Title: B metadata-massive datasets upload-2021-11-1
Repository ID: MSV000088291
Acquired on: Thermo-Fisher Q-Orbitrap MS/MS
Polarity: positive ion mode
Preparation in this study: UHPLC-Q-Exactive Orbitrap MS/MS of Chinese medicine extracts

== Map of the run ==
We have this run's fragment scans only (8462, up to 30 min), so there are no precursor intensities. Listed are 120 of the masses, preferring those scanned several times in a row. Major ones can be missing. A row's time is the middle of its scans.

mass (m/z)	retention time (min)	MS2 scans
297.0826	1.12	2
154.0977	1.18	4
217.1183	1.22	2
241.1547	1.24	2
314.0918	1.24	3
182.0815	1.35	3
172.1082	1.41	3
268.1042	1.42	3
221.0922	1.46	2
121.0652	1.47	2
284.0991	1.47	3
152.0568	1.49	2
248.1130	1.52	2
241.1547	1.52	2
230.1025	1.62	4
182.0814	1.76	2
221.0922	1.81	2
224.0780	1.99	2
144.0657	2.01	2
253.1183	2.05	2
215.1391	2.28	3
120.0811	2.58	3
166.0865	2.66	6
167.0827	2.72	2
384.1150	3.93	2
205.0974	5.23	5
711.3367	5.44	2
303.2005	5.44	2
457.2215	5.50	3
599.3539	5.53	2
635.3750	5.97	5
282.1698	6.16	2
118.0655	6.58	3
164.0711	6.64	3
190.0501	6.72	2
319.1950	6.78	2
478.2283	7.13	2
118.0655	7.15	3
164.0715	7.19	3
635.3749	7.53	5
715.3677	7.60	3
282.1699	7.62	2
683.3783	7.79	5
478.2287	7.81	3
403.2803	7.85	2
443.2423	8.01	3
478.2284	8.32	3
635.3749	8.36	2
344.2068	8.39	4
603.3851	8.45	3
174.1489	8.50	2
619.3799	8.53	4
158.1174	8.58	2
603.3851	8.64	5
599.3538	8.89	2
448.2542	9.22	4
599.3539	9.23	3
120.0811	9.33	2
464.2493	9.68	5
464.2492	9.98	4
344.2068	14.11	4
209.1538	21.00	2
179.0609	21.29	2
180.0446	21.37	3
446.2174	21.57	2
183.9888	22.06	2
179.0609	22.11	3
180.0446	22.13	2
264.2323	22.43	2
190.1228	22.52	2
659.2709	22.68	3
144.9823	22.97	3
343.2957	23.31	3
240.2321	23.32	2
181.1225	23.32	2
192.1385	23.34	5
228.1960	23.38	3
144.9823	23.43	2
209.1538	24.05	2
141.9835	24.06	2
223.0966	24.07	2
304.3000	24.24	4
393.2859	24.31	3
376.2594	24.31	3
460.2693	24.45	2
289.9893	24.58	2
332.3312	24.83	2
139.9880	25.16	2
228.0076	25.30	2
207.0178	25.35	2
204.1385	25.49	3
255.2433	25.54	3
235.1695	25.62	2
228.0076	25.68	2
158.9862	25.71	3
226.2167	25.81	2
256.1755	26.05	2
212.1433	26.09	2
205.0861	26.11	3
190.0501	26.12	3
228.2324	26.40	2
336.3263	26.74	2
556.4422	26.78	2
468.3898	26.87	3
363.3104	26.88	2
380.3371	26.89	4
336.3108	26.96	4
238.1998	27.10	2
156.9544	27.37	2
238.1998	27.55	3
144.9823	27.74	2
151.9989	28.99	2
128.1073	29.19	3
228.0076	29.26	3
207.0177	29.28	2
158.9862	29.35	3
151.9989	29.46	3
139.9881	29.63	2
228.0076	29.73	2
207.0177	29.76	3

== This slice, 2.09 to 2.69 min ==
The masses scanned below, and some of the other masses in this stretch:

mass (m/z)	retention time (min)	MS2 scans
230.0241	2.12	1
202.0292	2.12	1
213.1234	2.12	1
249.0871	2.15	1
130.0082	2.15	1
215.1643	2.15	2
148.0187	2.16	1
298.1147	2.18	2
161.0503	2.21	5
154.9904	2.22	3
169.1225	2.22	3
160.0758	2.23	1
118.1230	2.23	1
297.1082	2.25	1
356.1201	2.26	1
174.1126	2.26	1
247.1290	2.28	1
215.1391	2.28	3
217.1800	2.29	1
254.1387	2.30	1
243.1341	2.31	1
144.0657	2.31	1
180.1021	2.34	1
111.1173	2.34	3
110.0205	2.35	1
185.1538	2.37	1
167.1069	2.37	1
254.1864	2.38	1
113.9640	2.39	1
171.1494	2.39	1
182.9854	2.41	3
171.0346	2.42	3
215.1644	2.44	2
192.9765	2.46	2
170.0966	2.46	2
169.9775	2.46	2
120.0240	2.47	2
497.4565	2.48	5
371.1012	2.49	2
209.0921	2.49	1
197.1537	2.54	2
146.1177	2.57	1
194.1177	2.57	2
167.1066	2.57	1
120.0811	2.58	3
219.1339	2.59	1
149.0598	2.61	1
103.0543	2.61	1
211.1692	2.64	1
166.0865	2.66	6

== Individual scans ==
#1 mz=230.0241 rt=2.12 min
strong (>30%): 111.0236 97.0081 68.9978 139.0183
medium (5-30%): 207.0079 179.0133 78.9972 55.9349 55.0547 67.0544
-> Small ions: 67.0544 C5H7+, 55.0547 C4H7+.

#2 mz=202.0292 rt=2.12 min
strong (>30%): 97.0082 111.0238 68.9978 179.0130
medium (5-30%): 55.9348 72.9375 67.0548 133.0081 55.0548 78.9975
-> Small ions: 67.0548 C5H7+, 55.0548 C4H7+.

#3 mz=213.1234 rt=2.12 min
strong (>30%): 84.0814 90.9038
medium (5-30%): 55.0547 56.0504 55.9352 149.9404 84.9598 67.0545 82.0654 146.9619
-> Ion formula probably C10H17N2O3+. Confidence 0.76.
Fragment ions: 55.0547: C4H7+; 56.0504: C3H6N+; 67.0545: C5H7+; 82.0654: C5H8N+; 84.0814: C5H10N+

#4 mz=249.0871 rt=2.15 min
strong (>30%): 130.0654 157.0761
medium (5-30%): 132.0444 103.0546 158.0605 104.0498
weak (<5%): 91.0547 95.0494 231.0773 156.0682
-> Likely formula C12H12N2O4 ([M+H]+, ion C12H13N2O4+). Confidence 0.84.
Fragment ions: 91.0547: C7H7+; 95.0494: C6H7O+; 103.0546: C8H7+; 104.0498: C7H6N+; 130.0654: C9H8N+; 132.0444: C8H6NO+; 157.0761: C10H9N2+ loss of C2H4O4; 158.0605: C10H8NO+ loss of C2H5NO3; 231.0773: C12H11N2O3+ loss of H2O

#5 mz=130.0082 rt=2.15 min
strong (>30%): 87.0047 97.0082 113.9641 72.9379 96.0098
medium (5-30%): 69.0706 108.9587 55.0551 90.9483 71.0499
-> Unknown.

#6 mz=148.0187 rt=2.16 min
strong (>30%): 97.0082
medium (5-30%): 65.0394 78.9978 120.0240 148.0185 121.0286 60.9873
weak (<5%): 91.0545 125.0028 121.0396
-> Ion formula C11H2N+; adduct and structure open. Possibly formed in the source.

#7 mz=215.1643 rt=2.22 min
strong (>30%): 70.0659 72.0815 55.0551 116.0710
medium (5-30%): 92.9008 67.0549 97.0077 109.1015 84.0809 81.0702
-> Small ions: 109.1015 C8H13+, 81.0702 C6H9+.

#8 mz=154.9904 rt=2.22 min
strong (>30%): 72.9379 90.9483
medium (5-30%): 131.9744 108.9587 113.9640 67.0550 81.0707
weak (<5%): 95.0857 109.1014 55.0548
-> Likely iron adduct ion: FeC4H7N2O+. Confidence 0.97.

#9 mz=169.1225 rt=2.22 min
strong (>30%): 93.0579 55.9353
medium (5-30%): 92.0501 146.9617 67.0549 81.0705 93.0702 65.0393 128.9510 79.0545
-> Likely formula C10H16O2 ([M+H]+, ion C10H17O2+). Some main peaks are unassigned, so the spectrum may be mixed.

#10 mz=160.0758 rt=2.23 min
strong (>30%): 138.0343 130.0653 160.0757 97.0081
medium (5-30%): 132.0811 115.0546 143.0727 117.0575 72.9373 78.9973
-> Ion formula C10H10NO+; adduct and structure open.

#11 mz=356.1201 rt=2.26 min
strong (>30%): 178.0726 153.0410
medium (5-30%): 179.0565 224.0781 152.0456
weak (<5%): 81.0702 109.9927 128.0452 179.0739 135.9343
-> Likely formula C13H17N5O7 ([M+H]+, ion C13H18N5O7+). Confidence 0.99. Likely class: Purine nucleosides.
Fragment ions: 81.0702: C6H9+; 128.0452: C4H6N3O2+; 152.0456: C6H6N3O2+; 153.0410: C5H5N4O2+; 178.0726: C7H8N5O+; 179.0565: C7H7N4O2+; 224.0781: C8H10N5O3+

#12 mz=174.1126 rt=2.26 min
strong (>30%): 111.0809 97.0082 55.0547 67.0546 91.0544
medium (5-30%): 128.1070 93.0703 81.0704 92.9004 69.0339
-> Likely formula C8H15NO3 ([M+H]+, ion C8H16NO3+). Confidence 0.71.
Fragment ions: 55.0547: C4H7+; 67.0546: C5H7+; 69.0339: C4H5O+; 81.0704: C6H9+ loss of C2H7NO3; 91.0544: C7H7+; 93.0703: C7H9+; 111.0809: C7H11O+ loss of CH5NO2; 128.1070: C7H14NO+ loss of CH2O2

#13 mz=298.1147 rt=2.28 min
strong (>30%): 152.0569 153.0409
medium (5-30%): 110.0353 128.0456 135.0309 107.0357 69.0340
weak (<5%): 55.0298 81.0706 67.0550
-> Ion formula C11H16N5O5+; adduct and structure open. Confidence 1.00.
Fragment ions: 55.0298: C2H3N2+; 67.0550: C5H7+; 69.0340: C4H5O+; 81.0706: C6H9+; 107.0357: C4H3N4+; 110.0353: C4H4N3O+; 128.0456: C4H6N3O2+; 135.0309: C5H3N4O+; 152.0569: C5H6N5O+; 153.0409: C5H5N4O2+

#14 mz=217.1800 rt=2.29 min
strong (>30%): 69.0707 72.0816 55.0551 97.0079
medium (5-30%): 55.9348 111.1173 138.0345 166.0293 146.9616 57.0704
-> Likely formula C12H24O3 ([M+H]+, ion C12H25O3+). Confidence 0.90.
Fragment ions: 55.0551: C4H7+; 57.0704: C4H9+; 69.0707: C5H9+; 111.1173: C8H15+
Chance of each structure for C12H24O3 [M+H]+: CC(C)C(=O)OCC(C)(C)C(O)C(C)C, p=0.07; (1-hydroxy-2,2,4-trimethylpentan-3-yl) 2-methylpropanoate, CC(C)C(=O)OC(C(C)C)C(C)(C)CO, p=0.04; other, p=0.89

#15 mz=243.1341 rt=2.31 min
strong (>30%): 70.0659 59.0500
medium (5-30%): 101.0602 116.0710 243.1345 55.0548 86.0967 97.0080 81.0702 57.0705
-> Ion formula C11H19N2O4+; adduct and structure open. Confidence 0.96.
Fragment ions: 55.0548: C4H7+; 57.0705: C4H9+; 59.0500: C3H7O+; 70.0659: C4H8N+; 81.0702: C6H9+; 86.0967: C5H12N+; 101.0602: C5H9O2+; 116.0710: C5H10NO2+; 243.1345: C11H19N2O4+ (precursor)

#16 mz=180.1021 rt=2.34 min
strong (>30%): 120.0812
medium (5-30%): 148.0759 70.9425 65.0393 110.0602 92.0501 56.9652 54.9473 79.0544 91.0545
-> Likely formula C10H13NO2 ([M+H]+, ion C10H14NO2+). Confidence 0.91.
Fragment ions: 65.0393: C5H5+; 79.0544: C6H7+; 91.0545: C7H7+ loss of C3H7NO2; 92.0501: C6H6N+ loss of C4H8O2; 110.0602: C6H8NO+ loss of C4H6O; 120.0812: C8H10N+ loss of C2H4O2; 148.0759: C9H10NO+ loss of CH4O

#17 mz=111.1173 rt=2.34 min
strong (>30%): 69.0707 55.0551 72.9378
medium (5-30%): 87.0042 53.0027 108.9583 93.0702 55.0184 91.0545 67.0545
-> Ion formula C8H15+; adduct and structure open.

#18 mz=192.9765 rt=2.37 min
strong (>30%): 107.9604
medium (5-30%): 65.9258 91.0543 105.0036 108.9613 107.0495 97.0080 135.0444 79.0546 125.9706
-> Not annotated.

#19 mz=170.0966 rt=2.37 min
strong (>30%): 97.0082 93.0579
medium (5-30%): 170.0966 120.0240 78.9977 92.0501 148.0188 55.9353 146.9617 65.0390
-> Ion formula C12H12N+; adduct and structure open.

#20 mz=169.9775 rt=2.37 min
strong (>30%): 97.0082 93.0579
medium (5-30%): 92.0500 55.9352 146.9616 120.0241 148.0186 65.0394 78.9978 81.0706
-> No annotation.

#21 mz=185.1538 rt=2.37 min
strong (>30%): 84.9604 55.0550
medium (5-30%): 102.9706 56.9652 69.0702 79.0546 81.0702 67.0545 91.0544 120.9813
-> Likely formula C11H20O2 ([M+H]+, ion C11H21O2+). Some main peaks are unassigned, so the spectrum may be mixed.

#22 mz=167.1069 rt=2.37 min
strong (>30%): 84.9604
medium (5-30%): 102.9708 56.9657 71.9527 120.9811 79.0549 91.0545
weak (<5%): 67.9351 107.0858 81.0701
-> Ion formula probably C10H15O2+. The call may need more than this one scan. Some main peaks are unassigned, so the spectrum may be mixed.

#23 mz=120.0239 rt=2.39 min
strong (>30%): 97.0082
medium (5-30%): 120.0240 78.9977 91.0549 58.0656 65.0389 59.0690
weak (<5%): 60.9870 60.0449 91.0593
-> No annotation.

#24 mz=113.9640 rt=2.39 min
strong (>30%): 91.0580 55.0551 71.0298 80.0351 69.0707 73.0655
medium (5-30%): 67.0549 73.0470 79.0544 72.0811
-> Unassigned.

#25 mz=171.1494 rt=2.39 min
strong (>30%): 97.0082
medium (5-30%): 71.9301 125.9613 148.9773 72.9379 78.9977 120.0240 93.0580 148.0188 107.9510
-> Ion formula probably C9H19N2O+. The call may need more than this one scan. Some main peaks are unassigned, so the spectrum may be mixed.

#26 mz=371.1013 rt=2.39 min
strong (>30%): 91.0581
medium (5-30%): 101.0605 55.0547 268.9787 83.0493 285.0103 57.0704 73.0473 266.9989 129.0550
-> Small ions: 129.0550 C6H9O3+, 83.0493 C5H7O+, 57.0704 C4H9+, 55.0547 C4H7+. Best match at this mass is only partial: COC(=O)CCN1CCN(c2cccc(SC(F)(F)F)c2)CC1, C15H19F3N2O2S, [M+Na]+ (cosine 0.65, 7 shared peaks).

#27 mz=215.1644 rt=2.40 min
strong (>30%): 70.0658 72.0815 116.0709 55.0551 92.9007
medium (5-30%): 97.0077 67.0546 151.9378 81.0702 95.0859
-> Small ions: 95.0859 C7H11+, 81.0702 C6H9+, 67.0546 C5H7+.

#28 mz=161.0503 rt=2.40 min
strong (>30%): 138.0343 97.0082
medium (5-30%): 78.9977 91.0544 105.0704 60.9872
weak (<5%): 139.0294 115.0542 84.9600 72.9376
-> Unassigned.

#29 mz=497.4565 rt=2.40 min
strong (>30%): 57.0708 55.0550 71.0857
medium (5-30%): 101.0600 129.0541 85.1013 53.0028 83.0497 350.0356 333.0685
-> Ion formula probably C31H61O4+. Confidence 0.81.
Fragment ions: 53.0028: C3HO+; 55.0550: C4H7+; 57.0708: C4H9+; 71.0857: C5H11+; 83.0497: C5H7O+; 85.1013: C6H13+; 101.0600: C5H9O2+; 129.0541: C6H9O3+

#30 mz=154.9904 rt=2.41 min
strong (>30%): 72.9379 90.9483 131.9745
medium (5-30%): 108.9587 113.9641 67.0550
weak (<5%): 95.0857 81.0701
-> Likely iron adduct ion: FeC4H7N2O+. Confidence 0.95.

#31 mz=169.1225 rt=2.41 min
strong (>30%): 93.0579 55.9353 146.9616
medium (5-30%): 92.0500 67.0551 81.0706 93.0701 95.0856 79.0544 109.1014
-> Likely formula C10H16O2 ([M+H]+, ion C10H17O2+). Some main peaks are unassigned, so the spectrum may be mixed.

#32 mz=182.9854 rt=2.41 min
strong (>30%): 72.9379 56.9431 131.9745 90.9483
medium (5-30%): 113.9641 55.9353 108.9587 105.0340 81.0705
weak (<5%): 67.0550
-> Reads as inorganic or metal-containing ion. Confidence 0.80.

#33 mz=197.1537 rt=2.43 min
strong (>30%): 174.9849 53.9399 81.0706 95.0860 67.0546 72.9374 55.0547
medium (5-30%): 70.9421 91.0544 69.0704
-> Ion formula C12H21O2+; adduct and structure open. Some main peaks are unassigned, so the spectrum may be mixed.

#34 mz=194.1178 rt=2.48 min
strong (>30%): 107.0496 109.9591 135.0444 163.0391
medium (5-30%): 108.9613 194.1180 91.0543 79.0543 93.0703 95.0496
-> Ion formula C11H16NO2+; adduct and structure open. Confidence 0.99.
Fragment ions: 79.0543: C6H7+; 91.0543: C7H7+; 93.0703: C7H9+; 95.0496: C6H7O+ loss of C5H9NO; 107.0496: C7H7O+ loss of C4H9NO; 135.0444: C8H7O2+ loss of C3H9N; 194.1180: C11H16NO2+ (precursor)

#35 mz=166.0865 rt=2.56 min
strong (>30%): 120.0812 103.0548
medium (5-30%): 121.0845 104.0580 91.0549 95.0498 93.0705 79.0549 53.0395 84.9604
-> Putatively Phenylalanine (C9H11NO2, [M+H]+): NC(Cc1ccccc1)C(=O)O.
Fragment ions: 53.0395: C4H5+; 79.0549: C6H7+ (piece *c1ccccc1); 91.0549: C7H7+ benzyl/tropylium; 93.0705: C7H9+ (piece *Cc1ccccc1); 95.0498: C6H7O+ loss of C3H5NO; 103.0548: C8H7+ loss of CH5NO2; 120.0812: C8H10N+ phenylalanine immonium

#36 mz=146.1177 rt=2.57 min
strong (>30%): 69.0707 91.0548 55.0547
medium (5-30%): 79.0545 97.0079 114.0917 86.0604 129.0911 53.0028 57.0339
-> Ion formula probably C7H16NO2+. The call may need more than this one scan. Confidence 0.82.
Fragment ions: 53.0028: C3HO+; 55.0547: C4H7+ loss of C3H9NO2; 57.0339: C3H5O+ loss of C4H11NO; 69.0707: C5H9+ loss of C2H7NO2; 79.0545: C6H7+; 86.0604: C4H8NO+ loss of C3H8O; 114.0917: C6H12NO+ loss of CH4O; 129.0911: C7H13O2+ loss of NH3

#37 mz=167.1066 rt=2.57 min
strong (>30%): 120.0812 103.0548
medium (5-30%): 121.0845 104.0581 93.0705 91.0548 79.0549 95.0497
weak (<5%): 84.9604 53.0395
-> Small ions: 120.0812 C8H10N+, 95.0497 C6H7O+, 93.0705 C7H9+, 91.0548 C7H7+. Possible markers: 120.0812 (phenylalanine immonium).

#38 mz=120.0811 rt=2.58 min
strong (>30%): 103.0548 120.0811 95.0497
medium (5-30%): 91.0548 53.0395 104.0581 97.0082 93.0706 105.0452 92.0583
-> Ion formula C8H10N+; adduct and structure open. Possibly formed in the source. Confidence 1.00.
Fragment ions: 53.0395: C4H5+ loss of C4H5N; 91.0548: C7H7+ loss of CH3N; 93.0706: C7H9+ loss of HCN; 103.0548: C8H7+ loss of NH3; 120.0811: C8H10N+ (precursor)

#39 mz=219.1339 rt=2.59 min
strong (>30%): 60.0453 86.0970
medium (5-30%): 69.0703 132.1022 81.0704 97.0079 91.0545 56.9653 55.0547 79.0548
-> Likely formula C9H18N2O4 ([M+H]+, ion C9H19N2O4+). Confidence 0.95.
Fragment ions: 55.0547: C4H7+; 60.0453: C2H6NO+; 69.0703: C5H9+; 79.0548: C6H7+; 81.0704: C6H9+; 86.0970: C5H12N+; 91.0545: C7H7+; 132.1022: C6H14NO2+ loss of C3H5NO2

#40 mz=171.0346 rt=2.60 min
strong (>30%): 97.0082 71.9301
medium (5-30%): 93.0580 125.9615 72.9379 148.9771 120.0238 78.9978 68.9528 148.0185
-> No confident match or formula.

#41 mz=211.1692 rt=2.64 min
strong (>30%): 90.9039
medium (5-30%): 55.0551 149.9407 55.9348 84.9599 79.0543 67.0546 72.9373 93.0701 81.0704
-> Likely formula C13H22O2 ([M+H]+, ion C13H23O2+). Some main peaks are unassigned, so the spectrum may be mixed.

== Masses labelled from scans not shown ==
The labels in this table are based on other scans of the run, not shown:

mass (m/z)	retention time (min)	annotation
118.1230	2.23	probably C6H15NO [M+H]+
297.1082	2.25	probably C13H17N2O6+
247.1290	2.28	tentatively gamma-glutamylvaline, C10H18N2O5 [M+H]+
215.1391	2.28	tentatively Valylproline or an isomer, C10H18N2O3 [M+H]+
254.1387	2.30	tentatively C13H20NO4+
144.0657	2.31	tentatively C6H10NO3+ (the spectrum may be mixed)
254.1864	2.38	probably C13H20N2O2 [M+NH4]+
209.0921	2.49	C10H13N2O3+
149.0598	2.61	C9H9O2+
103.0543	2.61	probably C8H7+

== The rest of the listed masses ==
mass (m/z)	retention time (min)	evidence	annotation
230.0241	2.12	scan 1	unknown
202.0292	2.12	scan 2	unknown
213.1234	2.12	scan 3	tentatively C10H17N2O3+
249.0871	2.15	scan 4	probably C12H12N2O4 [M+H]+
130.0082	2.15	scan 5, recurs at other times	unknown (perhaps background, or a peak's tail)
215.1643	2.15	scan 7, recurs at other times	unknown (perhaps background, or a peak's tail)
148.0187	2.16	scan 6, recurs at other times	probably C11H2N+ (perhaps background, or a peak's tail)
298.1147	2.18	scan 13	C11H16N5O5+
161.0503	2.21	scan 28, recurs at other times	unknown (perhaps background, or a peak's tail)
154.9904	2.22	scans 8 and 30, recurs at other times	probably an iron adduct ion (perhaps background, or a peak's tail)
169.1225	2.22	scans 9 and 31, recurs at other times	probably C10H16O2 [M+H]+ (the spectrum may be mixed) (perhaps background, or a peak's tail)
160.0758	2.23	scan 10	probably C10H10NO+
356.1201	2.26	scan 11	probably C13H17N5O7 [M+H]+
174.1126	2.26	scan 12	probably C8H15NO3 [M+H]+
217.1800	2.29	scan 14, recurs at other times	probably C12H24O3 [M+H]+ (perhaps background, or a peak's tail)
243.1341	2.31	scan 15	C11H19N2O4+
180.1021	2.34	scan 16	probably C10H13NO2 [M+H]+
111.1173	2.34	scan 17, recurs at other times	probably C8H15+ (perhaps background, or a peak's tail)
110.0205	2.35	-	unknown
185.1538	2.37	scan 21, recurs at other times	probably C11H20O2 [M+H]+ (the spectrum may be mixed) (perhaps background, or a peak's tail)
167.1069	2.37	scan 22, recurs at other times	tentatively C10H15O2+ (the spectrum may be mixed) (perhaps background, or a peak's tail)
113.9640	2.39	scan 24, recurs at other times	unknown (perhaps background, or a peak's tail)
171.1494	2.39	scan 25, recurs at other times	tentatively C9H19N2O+ (the spectrum may be mixed) (perhaps background, or a peak's tail)
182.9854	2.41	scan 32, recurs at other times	probably an inorganic or metal-containing ion (perhaps background, or a peak's tail)
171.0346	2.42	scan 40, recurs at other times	unknown (perhaps background, or a peak's tail)
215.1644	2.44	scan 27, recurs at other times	unknown (perhaps background, or a peak's tail)
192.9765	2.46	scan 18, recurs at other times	unknown (perhaps background, or a peak's tail)
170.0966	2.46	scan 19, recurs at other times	probably C12H12N+ (perhaps background, or a peak's tail)
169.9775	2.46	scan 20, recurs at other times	unknown (perhaps background, or a peak's tail)
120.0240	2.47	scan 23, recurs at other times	unknown (perhaps background, or a peak's tail)
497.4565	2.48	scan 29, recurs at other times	tentatively C31H61O4+ (perhaps background, or a peak's tail)
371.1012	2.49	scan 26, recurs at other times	unknown (perhaps background, or a peak's tail)
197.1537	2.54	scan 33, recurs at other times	probably C12H21O2+ (the spectrum may be mixed) (perhaps background, or a peak's tail)
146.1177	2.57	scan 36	tentatively C7H16NO2+
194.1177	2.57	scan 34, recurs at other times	C11H16NO2+ (perhaps background, or a peak's tail)
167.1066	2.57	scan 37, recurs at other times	unknown (perhaps background, or a peak's tail)
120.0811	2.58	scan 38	C8H10N+
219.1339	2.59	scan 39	probably C9H18N2O4 [M+H]+
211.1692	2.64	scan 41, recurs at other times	probably C13H22O2 [M+H]+ (the spectrum may be mixed) (perhaps background, or a peak's tail)
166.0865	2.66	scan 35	putatively Phenylalanine, C9H11NO2 [M+H]+